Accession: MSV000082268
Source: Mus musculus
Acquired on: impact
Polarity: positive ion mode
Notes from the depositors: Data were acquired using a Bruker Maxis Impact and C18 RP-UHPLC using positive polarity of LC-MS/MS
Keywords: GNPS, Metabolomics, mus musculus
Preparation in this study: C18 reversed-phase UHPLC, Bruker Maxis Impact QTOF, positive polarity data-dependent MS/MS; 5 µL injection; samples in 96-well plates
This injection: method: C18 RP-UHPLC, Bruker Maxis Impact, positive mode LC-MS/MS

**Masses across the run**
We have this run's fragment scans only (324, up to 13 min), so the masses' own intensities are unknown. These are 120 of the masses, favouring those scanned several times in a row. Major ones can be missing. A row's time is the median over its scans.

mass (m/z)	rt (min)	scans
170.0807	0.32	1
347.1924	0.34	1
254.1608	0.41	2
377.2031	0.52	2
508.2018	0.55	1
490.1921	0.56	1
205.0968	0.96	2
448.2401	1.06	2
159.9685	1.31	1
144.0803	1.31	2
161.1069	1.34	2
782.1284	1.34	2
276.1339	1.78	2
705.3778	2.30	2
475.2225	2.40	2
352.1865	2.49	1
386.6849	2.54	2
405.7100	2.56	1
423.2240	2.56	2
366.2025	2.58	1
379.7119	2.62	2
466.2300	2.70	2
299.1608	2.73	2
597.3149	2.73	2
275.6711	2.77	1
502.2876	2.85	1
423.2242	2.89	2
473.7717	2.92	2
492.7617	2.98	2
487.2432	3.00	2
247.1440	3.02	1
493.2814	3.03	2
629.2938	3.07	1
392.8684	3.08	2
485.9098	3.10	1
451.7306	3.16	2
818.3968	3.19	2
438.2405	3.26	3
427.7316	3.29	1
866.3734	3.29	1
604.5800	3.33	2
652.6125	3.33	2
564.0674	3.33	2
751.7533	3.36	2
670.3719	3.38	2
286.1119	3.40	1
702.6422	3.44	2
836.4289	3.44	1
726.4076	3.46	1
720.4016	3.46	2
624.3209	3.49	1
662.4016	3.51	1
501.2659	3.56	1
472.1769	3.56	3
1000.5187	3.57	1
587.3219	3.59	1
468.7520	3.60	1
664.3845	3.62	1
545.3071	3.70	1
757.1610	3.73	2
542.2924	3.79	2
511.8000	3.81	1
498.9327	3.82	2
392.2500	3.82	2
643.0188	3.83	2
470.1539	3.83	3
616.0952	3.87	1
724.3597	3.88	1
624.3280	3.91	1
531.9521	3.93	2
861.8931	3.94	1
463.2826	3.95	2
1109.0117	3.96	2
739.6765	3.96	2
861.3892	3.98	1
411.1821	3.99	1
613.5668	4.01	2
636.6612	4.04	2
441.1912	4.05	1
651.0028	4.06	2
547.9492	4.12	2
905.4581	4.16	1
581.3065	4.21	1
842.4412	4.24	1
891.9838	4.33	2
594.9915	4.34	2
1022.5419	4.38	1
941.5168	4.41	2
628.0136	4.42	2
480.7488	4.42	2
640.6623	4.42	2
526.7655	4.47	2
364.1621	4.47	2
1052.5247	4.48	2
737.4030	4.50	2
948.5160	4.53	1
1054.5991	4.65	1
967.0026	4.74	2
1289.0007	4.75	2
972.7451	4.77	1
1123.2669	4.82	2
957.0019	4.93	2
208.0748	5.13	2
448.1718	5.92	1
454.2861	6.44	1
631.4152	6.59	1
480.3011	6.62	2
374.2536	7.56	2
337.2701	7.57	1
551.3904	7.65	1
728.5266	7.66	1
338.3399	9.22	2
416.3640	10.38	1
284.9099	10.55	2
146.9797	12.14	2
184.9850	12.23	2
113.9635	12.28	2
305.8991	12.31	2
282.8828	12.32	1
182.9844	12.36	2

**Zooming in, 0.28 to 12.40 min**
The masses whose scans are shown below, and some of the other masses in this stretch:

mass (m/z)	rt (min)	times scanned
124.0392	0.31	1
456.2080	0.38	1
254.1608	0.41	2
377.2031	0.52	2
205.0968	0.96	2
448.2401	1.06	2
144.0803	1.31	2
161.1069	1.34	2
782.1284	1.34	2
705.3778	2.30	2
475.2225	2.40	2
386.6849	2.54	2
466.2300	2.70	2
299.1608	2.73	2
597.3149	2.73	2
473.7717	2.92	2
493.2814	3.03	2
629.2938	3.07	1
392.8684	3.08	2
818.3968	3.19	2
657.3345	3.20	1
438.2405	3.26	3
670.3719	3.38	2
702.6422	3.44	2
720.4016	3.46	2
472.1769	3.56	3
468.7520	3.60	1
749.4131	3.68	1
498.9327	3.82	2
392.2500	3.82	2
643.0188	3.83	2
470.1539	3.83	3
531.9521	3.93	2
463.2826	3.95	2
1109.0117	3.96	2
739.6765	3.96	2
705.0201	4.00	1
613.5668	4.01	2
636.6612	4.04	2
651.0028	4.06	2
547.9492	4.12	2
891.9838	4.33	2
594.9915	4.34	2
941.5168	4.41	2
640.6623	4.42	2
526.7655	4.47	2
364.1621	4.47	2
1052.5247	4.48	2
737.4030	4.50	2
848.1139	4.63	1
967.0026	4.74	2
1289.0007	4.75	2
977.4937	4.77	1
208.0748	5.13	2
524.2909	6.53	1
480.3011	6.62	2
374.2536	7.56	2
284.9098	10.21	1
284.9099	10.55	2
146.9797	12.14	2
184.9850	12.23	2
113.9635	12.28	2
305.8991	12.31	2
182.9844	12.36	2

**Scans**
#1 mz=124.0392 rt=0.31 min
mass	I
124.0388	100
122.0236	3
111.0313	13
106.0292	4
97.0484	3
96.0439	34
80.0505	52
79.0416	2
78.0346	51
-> Putatively nicotinic acid (C6H5NO2, [M+H]+): O=C(O)c1cccnc1. Belongs to Pyridines and derivatives.
Annotated peaks:
- 78.0346 = C5H4N+ loss of CH2O2
- 80.0505 = C5H6N+ loss of CO2
- 96.0439 = C5H6NO+ loss of CO
- 106.0292 = C6H4NO+ loss of H2O
- 124.0388 = C6H6NO2+ (precursor)

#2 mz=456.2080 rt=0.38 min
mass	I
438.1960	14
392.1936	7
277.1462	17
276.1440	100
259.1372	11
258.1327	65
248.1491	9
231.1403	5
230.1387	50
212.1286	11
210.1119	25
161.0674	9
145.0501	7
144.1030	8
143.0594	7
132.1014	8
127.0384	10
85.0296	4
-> C18H34NO12+; most likely C18H33NO12 as [M+H]+. No structure assigned. Estimated probability 0.98.
Structure candidates for C18H33NO12 [M+H]+, most likely first:
- CC(C)CC(NCC1(O)OCC(O)C(OC2OC(CO)C(O)C(O)C2O)C1O)C(=O)O, p=23%
- CC(C)CC(NCC1(O)OC(CO)C(OC2OC(CO)C(O)C(O)C2O)C1O)C(=O)O, p=13%
- something else, p=64%
Annotated peaks:
- 85.0296 = C4H5O2+
- 127.0384 = C6H7O3+
- 132.1014 = C6H14NO2+
- 144.1030 = C7H14NO2+
- 145.0501 = C6H9O4+
- 210.1119 = C11H16NO3+
- 212.1286 = C11H18NO3+
- 230.1387 = C11H20NO4+
- 248.1491 = C11H22NO5+
- 258.1327 = C12H20NO5+
- 276.1440 = C12H22NO6+
- 392.1936 = C17H30NO9+ loss of CH2O2 + H2O
- 438.1960 = C18H32NO11+ loss of H2O

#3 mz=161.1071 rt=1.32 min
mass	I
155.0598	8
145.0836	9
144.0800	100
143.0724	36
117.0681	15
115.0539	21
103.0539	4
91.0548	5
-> The ion is C10H13N2+. Estimated probability 1.00. Likely class: Indoles and derivatives.
Annotated peaks:
- 91.0548 = C7H7+ loss of C3H6N2
- 103.0539 = C8H7+ loss of C2H6N2
- 115.0539 = C9H7+ loss of CH6N2
- 143.0724 = C10H9N+•
- 144.0800 = C10H10N+ loss of NH3

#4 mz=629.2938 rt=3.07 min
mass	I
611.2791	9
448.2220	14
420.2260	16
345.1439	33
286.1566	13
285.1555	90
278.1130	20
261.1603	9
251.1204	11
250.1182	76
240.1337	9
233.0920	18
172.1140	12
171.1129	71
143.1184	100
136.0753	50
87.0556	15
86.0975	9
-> C30H41N6O9+; most likely C30H40N6O9 as [M+H]+. No structure assigned. Estimated probability 0.97. Likely class: Polypeptides.
Structure candidates for C30H40N6O9 [M+H]+, most likely first:
- CC(C)CC(NC(=O)CN)C(=O)NC(CC(N)=O)C(=O)NC(Cc1ccc(O)cc1)C(=O)NC(Cc1ccc(O)cc1)C(=O)O (in silico), p=12%
- something else, p=88%
Annotated peaks:
- 86.0975 = C5H12N+
- 87.0556 = C3H7N2O+
- 136.0753 = C8H10NO+
- 143.1184 = C7H15N2O+
- 171.1129 = C8H15N2O2+
- 233.0920 = C12H13N2O3+
- 240.1337 = C11H18N3O3+
- 250.1182 = C12H16N3O3+
- 261.1603 = C15H21N2O2+
- 278.1130 = C13H16N3O4+
- 611.2791 = C30H39N6O8+ loss of H2O

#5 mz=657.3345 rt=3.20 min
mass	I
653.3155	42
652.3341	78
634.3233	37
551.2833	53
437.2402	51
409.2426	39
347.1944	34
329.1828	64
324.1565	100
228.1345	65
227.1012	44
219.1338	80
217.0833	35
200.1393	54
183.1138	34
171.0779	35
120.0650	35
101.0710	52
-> Fragments with one fitting formula: 120.0650 C4H10NO3+, 101.0710 C4H9N2O+. Formula: undetermined. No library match.

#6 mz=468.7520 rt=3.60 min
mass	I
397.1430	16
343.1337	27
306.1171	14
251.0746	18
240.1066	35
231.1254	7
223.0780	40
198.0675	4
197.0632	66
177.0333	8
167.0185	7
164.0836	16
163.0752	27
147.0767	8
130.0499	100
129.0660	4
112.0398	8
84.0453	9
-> Fragments with one fitting formula: 130.0499 C5H8NO3+, 112.0398 C5H6NO2+, 84.0453 C4H6NO+. Formula: undetermined. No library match.

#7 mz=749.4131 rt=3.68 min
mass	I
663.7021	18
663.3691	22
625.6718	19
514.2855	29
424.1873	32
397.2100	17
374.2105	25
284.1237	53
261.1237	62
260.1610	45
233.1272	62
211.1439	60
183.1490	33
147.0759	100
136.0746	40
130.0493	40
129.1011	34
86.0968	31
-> Fragments with one fitting formula: 147.0759 C5H11N2O3+, 130.0493 C5H8NO3+, 86.0968 C5H12N+. Commonly read as 86.0968 (leucine or isoleucine immonium), though other structures fit. Formula: undetermined. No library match.

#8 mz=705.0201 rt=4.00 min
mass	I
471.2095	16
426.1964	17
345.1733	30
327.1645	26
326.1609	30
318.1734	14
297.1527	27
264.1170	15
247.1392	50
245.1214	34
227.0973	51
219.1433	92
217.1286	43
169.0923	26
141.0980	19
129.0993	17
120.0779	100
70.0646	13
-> Formula only (level 4): C20H22BrFN4O18, [M+H]+.
Annotated peaks:
- 70.0646 = C4H8N+
- 217.1286 = C8H17N4O3+
- 219.1433 = C14H18FN+•
- 247.1392 = C9H19N4O4+

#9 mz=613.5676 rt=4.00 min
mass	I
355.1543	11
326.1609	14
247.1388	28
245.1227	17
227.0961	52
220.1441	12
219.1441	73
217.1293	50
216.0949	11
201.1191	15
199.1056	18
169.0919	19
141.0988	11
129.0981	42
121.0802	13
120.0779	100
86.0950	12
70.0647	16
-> Fragments with one fitting formula: 70.0647 C4H8N+. Commonly read as 70.0647 (proline immonium), though other structures fit. Formula: undetermined. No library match.

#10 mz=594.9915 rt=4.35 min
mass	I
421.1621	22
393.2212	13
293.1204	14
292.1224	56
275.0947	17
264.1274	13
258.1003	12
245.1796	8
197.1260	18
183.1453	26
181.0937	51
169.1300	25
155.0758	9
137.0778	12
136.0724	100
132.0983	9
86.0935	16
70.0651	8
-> Fragments with one fitting formula: 70.0651 C4H8N+. Formula: undetermined. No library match.

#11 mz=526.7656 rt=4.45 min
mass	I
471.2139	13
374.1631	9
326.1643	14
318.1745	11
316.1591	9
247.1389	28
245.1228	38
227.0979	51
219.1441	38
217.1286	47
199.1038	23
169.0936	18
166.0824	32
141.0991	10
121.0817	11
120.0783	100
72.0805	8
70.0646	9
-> Fragments with one fitting formula: 72.0805 C4H10N+, 70.0646 C4H8N+. Formula: undetermined. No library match.

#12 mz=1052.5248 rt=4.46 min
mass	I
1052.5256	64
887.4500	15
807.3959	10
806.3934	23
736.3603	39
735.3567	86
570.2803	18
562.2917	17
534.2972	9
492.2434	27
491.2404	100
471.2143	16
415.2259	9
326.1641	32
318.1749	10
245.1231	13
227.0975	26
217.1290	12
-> Ion formula probably C52H87KNO14S2+. This ion alone may not settle the call. Estimated probability 0.77.
Annotated peaks:
- 227.0975 = C11H17NO2S+•
- 245.1231 = C15H19NS+•
- 318.1749 = C15H28NO4S+
- 326.1641 = C13H28NO6S+
- 1052.5256 = C52H87KNO14S2+ (precursor)

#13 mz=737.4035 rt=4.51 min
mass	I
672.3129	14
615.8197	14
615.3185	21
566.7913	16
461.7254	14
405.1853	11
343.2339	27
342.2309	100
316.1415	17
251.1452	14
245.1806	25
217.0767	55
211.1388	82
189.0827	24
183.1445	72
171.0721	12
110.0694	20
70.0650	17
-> Fragments with one fitting formula: 70.0650 C4H8N+. Commonly read as 70.0650 (proline immonium), though other structures fit. Formula: undetermined. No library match.

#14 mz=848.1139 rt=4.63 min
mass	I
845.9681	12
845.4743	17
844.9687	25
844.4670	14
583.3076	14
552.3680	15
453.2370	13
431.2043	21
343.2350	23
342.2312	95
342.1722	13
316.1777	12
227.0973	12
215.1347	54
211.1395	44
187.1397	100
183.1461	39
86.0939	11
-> Formula: undetermined. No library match.

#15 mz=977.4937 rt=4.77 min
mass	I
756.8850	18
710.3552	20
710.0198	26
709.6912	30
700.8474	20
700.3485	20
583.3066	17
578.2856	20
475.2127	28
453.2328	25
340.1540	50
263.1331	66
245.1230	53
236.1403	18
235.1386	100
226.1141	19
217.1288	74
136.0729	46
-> Formula: undetermined. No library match.

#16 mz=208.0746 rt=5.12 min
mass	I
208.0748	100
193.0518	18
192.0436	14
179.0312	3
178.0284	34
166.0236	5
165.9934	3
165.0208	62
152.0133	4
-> Formula candidates: C14H10NO+, score 0.74. Top candidate: [M+H]+ of C14H9NO. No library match.

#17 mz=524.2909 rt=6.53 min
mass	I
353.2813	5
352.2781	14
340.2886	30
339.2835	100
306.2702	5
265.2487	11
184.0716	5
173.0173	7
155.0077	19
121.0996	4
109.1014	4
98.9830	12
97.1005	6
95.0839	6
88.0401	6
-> Fragments with one fitting formula: 97.1005 C7H13+, 88.0401 C3H6NO2+. Formula: undetermined. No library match.

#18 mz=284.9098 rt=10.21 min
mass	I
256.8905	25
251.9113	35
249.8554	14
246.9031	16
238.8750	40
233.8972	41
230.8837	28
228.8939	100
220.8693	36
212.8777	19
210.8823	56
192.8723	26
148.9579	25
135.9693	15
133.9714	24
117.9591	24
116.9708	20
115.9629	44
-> Likely inorganic or metal-containing ion. Estimated probability 0.80.

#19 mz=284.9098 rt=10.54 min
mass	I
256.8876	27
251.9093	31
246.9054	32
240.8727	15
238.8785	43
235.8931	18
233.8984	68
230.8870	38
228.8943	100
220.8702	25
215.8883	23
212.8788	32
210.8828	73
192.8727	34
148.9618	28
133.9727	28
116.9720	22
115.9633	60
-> Likely inorganic or metal-containing ion. Estimated probability 0.80.

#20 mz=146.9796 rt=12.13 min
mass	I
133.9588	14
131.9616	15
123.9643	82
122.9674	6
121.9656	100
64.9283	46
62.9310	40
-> Likely inorganic or metal-containing ion. Estimated probability 0.80.

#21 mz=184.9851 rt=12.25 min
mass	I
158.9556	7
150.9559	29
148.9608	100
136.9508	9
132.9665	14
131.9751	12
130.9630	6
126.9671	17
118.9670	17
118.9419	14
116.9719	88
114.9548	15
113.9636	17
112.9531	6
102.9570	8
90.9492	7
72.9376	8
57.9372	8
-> Likely inorganic or metal-containing ion. Estimated probability 0.80.

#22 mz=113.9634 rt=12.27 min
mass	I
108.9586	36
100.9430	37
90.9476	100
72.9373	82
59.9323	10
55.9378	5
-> Likely inorganic or metal-containing ion. Estimated probability 0.80.

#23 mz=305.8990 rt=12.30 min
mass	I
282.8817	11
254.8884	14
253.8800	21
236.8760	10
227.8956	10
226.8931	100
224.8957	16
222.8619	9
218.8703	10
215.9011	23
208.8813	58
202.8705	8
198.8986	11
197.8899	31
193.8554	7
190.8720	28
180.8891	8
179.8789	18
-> Likely inorganic or metal-containing ion. Estimated probability 0.80.

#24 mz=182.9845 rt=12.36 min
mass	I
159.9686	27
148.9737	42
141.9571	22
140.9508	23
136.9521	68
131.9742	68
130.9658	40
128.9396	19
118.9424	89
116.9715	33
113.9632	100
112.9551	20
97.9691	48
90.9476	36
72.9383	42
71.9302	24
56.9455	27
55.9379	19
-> Likely inorganic or metal-containing ion. Estimated probability 0.80.

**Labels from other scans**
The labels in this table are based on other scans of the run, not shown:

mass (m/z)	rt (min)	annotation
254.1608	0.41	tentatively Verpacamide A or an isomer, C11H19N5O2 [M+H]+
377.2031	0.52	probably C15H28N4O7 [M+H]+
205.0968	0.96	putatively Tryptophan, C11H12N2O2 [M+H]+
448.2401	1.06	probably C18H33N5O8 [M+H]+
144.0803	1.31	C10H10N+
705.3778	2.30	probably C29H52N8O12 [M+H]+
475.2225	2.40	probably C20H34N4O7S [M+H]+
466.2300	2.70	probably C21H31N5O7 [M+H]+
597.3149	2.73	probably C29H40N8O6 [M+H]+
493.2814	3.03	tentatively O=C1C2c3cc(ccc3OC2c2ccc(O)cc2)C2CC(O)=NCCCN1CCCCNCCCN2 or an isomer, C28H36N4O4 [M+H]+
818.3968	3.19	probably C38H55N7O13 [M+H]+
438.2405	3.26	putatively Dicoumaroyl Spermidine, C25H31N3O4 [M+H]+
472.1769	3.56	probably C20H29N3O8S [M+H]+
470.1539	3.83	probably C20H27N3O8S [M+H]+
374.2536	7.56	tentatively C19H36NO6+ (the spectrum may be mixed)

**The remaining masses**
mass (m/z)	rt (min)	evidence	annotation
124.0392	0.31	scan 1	putatively nicotinic acid, C6H5NO2 [M+H]+
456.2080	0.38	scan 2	probably C18H33NO12 [M+H]+
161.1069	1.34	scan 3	C10H13N2+
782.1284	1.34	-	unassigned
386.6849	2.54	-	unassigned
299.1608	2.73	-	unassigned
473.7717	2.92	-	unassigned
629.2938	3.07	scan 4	probably C30H40N6O9 [M+H]+
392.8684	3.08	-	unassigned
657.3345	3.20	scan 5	unassigned
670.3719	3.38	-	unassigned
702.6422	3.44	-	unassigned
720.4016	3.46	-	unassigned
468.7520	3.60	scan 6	unassigned
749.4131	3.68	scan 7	unassigned
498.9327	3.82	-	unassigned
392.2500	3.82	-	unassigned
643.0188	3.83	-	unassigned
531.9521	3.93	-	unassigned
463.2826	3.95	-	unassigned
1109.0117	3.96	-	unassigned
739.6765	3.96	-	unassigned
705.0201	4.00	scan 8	probably C20H22BrFN4O18 [M+H]+
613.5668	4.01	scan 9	unassigned
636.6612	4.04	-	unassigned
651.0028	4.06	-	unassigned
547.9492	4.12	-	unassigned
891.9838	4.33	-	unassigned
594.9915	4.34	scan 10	unassigned
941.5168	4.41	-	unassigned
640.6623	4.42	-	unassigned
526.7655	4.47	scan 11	unassigned
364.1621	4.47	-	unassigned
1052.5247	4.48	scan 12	tentatively C52H87KNO14S2+
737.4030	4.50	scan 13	unassigned
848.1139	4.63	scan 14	unassigned
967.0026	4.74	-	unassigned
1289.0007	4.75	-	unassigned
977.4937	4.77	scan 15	unassigned
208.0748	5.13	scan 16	unassigned
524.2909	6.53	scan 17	unassigned
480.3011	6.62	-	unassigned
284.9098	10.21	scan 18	probably an inorganic or metal-containing ion
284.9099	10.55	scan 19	probably an inorganic or metal-containing ion
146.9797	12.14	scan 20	probably an inorganic or metal-containing ion
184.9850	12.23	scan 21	probably an inorganic or metal-containing ion
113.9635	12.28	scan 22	probably an inorganic or metal-containing ion
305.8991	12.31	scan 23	probably an inorganic or metal-containing ion
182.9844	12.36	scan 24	probably an inorganic or metal-containing ion